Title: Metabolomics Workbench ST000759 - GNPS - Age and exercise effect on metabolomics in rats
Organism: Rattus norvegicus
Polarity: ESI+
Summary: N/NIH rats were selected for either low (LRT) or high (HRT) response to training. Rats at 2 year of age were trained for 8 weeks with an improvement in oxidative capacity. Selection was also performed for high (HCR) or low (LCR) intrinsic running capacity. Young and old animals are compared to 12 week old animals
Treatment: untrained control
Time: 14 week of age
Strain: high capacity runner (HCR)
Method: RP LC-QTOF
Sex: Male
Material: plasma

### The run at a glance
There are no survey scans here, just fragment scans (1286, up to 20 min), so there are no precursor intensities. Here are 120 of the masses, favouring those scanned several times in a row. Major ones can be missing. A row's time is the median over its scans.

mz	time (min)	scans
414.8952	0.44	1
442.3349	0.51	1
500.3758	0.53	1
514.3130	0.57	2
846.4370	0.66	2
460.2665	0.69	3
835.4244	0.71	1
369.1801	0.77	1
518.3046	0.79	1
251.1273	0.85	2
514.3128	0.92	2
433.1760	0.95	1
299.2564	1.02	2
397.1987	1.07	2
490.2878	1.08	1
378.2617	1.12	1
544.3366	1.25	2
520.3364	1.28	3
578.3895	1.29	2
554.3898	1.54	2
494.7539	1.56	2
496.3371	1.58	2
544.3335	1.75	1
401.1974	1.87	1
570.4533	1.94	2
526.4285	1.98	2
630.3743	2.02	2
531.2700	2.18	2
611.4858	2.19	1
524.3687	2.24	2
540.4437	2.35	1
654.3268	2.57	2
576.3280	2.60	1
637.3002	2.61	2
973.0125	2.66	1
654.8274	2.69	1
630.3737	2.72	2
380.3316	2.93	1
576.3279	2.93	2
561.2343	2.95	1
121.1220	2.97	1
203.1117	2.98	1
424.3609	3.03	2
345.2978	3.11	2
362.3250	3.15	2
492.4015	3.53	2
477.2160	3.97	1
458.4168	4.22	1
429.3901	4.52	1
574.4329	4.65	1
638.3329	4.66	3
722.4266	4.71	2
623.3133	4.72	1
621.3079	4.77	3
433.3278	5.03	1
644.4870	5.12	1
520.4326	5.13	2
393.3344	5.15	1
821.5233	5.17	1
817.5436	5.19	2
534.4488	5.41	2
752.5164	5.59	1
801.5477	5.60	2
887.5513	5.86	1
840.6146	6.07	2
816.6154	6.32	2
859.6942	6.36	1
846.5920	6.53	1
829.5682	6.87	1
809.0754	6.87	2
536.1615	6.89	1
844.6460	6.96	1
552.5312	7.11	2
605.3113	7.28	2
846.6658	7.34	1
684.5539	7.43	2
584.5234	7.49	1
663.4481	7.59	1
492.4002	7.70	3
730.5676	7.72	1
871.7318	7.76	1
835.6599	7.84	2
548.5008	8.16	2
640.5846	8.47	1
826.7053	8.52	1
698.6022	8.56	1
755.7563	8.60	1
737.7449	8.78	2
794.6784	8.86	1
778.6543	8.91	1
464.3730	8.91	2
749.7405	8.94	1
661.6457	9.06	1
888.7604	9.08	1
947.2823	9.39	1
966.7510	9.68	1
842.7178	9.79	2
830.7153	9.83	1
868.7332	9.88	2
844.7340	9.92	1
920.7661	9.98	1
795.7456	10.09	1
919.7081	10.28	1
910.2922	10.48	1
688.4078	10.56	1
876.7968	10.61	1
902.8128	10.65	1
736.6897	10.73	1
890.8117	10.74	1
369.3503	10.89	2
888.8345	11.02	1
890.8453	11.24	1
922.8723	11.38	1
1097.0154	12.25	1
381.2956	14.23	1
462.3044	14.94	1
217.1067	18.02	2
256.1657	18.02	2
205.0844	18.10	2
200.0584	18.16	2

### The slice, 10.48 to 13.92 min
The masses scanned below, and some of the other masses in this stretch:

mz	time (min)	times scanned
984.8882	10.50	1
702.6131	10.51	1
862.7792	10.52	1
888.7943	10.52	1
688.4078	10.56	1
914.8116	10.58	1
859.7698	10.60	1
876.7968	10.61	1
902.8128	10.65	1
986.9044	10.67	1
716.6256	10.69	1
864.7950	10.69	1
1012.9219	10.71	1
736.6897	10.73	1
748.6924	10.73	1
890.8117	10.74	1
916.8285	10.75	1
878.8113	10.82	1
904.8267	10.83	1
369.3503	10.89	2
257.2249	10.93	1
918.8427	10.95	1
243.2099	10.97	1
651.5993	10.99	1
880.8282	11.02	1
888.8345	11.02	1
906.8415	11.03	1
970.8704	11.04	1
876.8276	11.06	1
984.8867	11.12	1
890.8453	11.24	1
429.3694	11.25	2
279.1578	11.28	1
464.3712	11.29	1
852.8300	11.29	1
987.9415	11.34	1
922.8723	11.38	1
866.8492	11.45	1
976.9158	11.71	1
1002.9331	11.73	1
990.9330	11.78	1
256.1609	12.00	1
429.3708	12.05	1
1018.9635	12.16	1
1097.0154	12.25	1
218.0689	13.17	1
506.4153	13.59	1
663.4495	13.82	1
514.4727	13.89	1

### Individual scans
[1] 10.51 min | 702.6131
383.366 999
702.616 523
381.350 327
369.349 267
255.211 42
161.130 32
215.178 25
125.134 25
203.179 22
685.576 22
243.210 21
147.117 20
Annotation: Tentatively SE 28:1/20:5, CCC=CCC=CCC=CCC=CCC=CCCCC(=O)OC1CCC2(C)C(=CCC3C2CCC2(C)C(C(C)CCC(C)C(C)C)CCC32)C1 or a related isomer (C48H76O2, [M+NH4]+). (p = 0.56).
Fragment ions: 255.211 = C19H27+ | 381.350 = C28H45+ | 383.366 = C28H47+ | 702.616 = precursor

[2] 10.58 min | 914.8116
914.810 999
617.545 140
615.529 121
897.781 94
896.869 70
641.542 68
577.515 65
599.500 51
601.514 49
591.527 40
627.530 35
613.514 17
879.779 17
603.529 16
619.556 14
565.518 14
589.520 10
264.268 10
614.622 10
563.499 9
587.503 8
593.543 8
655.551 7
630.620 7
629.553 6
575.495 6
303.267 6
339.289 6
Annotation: Ion formula C58H108NO6+; adduct and structure open.

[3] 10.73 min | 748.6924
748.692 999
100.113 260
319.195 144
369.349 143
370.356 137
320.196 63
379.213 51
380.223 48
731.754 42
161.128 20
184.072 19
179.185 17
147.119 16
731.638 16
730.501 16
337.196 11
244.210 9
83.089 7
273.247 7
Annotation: Tentative composition C51H90NO2+.

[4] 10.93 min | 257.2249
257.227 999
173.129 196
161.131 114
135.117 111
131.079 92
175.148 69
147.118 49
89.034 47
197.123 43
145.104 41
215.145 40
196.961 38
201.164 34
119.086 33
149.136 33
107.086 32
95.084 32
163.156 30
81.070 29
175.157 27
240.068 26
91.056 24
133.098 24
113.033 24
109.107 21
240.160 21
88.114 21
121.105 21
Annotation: Ion formula C19H29+; adduct and structure open. A better scan would help confirm this.

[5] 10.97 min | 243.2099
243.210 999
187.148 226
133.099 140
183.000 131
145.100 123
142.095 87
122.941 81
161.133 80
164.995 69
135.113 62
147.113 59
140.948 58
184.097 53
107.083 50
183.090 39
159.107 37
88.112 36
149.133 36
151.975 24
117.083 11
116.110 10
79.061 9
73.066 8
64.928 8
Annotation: Tentative composition C18H27+. A better scan would help confirm this.

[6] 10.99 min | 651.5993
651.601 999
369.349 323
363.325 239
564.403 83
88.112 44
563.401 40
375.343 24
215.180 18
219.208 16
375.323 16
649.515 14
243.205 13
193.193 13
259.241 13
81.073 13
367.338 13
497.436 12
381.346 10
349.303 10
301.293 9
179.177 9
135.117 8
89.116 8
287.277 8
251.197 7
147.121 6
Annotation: By mass alone: 88.112 C5H14N+. Tentative formulas, best first: C40H79N2O4+, score 0.46.

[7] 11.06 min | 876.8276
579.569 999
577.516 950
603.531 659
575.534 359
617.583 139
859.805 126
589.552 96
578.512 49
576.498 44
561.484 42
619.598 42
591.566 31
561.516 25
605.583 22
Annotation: Likely formula C56H106O5 ([M+NH4]+, ion C56H110NO5+). A better scan would help confirm this. (p = 0.82).
Fragment ions: 577.516 = C37H69O4+ | 578.512 = C36H68NO4+ | 579.569 = C38H75O3+ | 589.552 = C39H73O3+ | 617.583 = C41H77O3+

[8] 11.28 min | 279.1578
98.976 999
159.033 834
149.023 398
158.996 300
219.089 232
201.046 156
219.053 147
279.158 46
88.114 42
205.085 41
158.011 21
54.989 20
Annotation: Probably not a sample metabolite as such: calcium adduct ion, CaC10H27N2O4+. (p = 0.73)

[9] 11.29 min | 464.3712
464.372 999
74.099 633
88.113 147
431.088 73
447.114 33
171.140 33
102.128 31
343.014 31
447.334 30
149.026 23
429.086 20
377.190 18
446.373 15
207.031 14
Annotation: Tentative composition C28H50NO4+. A better scan would help confirm this.

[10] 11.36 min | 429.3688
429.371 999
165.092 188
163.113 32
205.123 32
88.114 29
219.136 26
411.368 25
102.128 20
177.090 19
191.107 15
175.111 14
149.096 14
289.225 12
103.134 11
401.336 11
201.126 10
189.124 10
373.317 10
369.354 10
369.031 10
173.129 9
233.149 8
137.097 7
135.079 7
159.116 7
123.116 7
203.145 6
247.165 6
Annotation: Ion formula C29H49O2+; adduct and structure open. A better scan would help confirm this. (p = 0.95).
Fragment ions: 149.096 = C10H13O+ | 165.092 = C10H13O2+ | 175.111 = C12H15O+ | 177.090 = C11H13O2+ | 191.107 = C12H15O2+ | 205.123 = C13H17O2+ | 369.354 = C27H45+ loss of C2H4O2 | 429.371 = precursor

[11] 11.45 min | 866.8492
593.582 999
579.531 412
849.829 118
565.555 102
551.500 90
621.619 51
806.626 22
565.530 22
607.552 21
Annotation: Tentative composition C55H112NO5+. A better scan would help confirm this.

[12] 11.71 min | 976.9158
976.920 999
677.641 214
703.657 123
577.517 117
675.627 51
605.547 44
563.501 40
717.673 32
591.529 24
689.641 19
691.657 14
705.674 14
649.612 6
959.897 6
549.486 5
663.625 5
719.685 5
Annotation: [M+NH4]+ of TG 59:1, C62H118O6 (rule-based lipid annotation). Sum composition; the individual chains are not resolved.
Fragment ions: 563.501 = C36H67O4+ | 577.517 = C37H69O4+ | 605.547 = C39H73O4+ | 675.627 = C44H83O4+ | 677.641 = C44H85O4+ | 689.641 = C45H85O4+ | 691.657 = C45H87O4+ | 703.657 = C46H87O4+ | 705.674 = C46H89O4+ | 717.673 = C47H89O4+ | 976.920 = precursor

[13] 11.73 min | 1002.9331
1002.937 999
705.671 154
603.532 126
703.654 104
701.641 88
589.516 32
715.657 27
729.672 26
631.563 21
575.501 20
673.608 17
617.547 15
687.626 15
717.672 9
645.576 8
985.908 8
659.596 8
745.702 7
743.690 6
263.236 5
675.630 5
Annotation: triacylglycerol; TG 61:2; C64H120O6; [M+NH4]+.
Fragment ions: 575.501 = C37H67O4+ | 589.516 = C38H69O4+ | 603.532 = C39H71O4+ | 617.547 = C40H73O4+ | 631.563 = C41H75O4+ | 659.596 = C43H79O4+ | 687.626 = C45H83O4+ | 701.641 = C46H85O4+ | 705.671 = C46H89O4+ | 715.657 = C47H87O4+ | 717.672 = C47H89O4+ | 729.672 = C48H89O4+ | 745.702 = C49H93O4+ | 1002.937 = precursor

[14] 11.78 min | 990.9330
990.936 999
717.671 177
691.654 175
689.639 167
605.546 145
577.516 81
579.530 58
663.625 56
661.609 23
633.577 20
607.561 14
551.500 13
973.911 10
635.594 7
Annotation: Level 3: TG 60:1 | C63H120O6 | [M+NH4]+.
Fragment ions: 551.500 = C35H67O4+ | 577.516 = C37H69O4+ | 633.577 = C41H77O4+ | 661.609 = C43H81O4+ | 663.625 = C43H83O4+ | 717.671 = C47H89O4+ | 973.911 = C63H121O6+ loss of NH3 | 990.936 = precursor

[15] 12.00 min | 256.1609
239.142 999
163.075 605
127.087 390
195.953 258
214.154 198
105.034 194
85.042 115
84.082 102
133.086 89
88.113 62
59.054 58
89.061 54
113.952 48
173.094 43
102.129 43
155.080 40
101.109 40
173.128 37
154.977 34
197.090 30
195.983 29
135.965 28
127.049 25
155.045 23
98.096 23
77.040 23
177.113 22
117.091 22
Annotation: No confident match or formula.

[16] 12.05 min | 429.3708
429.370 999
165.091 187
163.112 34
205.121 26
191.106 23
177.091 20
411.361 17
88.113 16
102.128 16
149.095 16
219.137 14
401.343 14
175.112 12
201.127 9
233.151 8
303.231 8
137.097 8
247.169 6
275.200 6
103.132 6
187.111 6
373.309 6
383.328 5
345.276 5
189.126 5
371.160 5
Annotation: Ion formula C29H49O2+; adduct and structure open. (p = 0.99).
Fragment ions: 137.097 = C9H13O+ | 149.095 = C10H13O+ | 163.112 = C11H15O+ | 165.091 = C10H13O2+ | 175.112 = C12H15O+ | 177.091 = C11H13O2+ | 191.106 = C12H15O2+ | 201.127 = C14H17O+ | 205.121 = C13H17O2+ | 219.137 = C14H19O2+ | 303.231 = C20H31O2+ loss of C9H18 | 401.343 = C27H45O2+ loss of C2H4 | 411.361 = C29H47O+ loss of H2O | 429.370 = precursor

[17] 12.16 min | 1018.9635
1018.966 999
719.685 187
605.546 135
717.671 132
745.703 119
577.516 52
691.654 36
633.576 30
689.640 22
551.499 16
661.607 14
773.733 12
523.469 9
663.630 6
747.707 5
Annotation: Level 3: TG 62:1 | C65H124O6 | [M+NH4]+.
Fragment ions: 577.516 = C37H69O4+ | 689.640 = C45H85O4+ | 717.671 = C47H89O4+ | 745.703 = C49H93O4+ | 773.733 = C51H97O4+ | 1018.966 = precursor

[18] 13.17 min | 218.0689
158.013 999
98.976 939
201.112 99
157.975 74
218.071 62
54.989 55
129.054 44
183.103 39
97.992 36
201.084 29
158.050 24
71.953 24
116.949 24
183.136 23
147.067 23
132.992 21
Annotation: Probably not a sample metabolite as such: calcium adduct ion, CaC7H16NO4+. (p = 0.62)

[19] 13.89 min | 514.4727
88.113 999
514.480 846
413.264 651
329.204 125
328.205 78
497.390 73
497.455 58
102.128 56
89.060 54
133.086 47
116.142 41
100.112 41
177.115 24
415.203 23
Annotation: By mass alone: 102.128 C6H16N+, 89.060 C4H9O2+.

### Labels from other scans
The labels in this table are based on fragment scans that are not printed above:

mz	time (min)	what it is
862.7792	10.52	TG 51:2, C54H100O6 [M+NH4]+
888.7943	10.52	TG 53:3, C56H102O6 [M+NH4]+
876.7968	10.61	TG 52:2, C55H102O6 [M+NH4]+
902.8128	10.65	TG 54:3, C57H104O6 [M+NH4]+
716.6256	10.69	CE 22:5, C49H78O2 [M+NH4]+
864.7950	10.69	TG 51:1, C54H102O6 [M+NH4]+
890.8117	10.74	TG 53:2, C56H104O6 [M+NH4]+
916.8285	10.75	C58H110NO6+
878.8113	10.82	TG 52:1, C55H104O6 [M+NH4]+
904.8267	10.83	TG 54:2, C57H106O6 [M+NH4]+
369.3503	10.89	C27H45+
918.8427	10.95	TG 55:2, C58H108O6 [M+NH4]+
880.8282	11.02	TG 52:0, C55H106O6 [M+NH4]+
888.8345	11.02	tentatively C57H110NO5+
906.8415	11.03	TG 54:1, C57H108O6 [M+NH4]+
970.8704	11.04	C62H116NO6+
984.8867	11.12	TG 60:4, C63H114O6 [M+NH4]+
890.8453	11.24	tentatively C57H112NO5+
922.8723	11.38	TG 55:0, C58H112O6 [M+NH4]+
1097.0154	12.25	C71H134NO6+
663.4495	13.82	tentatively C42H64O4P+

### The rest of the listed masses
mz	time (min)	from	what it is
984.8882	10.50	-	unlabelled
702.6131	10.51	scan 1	tentatively SE 28:1/20:5 or an isomer, C48H76O2 [M+NH4]+
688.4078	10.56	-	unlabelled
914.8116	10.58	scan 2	probably C58H108NO6+
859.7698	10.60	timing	probably [M+H]+ of the molecule that gives 876.7968 (TG 52:2)
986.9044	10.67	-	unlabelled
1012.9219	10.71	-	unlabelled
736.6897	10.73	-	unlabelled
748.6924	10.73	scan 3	tentatively C51H90NO2+
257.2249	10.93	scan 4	probably C19H29+
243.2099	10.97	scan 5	tentatively C18H27+
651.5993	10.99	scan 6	unlabelled
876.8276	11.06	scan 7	probably C56H106O5 [M+NH4]+
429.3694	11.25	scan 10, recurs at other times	probably C29H49O2+ (perhaps background, or a peak's tail)
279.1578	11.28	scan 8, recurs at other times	probably a calcium adduct ion (perhaps background, or a peak's tail)
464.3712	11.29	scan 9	tentatively C28H50NO4+
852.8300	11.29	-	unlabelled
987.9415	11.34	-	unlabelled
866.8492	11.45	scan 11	tentatively C55H112NO5+
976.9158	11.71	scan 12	TG 59:1, C62H118O6 [M+NH4]+
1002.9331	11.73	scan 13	TG 61:2, C64H120O6 [M+NH4]+
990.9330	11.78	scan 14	TG 60:1, C63H120O6 [M+NH4]+
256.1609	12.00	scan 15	unlabelled
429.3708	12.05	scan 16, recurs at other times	C29H49O2+ (perhaps background, or a peak's tail)
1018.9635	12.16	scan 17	TG 62:1, C65H124O6 [M+NH4]+
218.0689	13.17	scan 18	probably a calcium adduct ion
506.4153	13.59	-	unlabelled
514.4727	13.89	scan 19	unlabelled

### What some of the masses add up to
- At 10.61 min, 2 masses probably come from one molecule, TG 52:2 (C55H102O6): 876.7968 [M+NH4]+ and 859.7698 [M+H]+.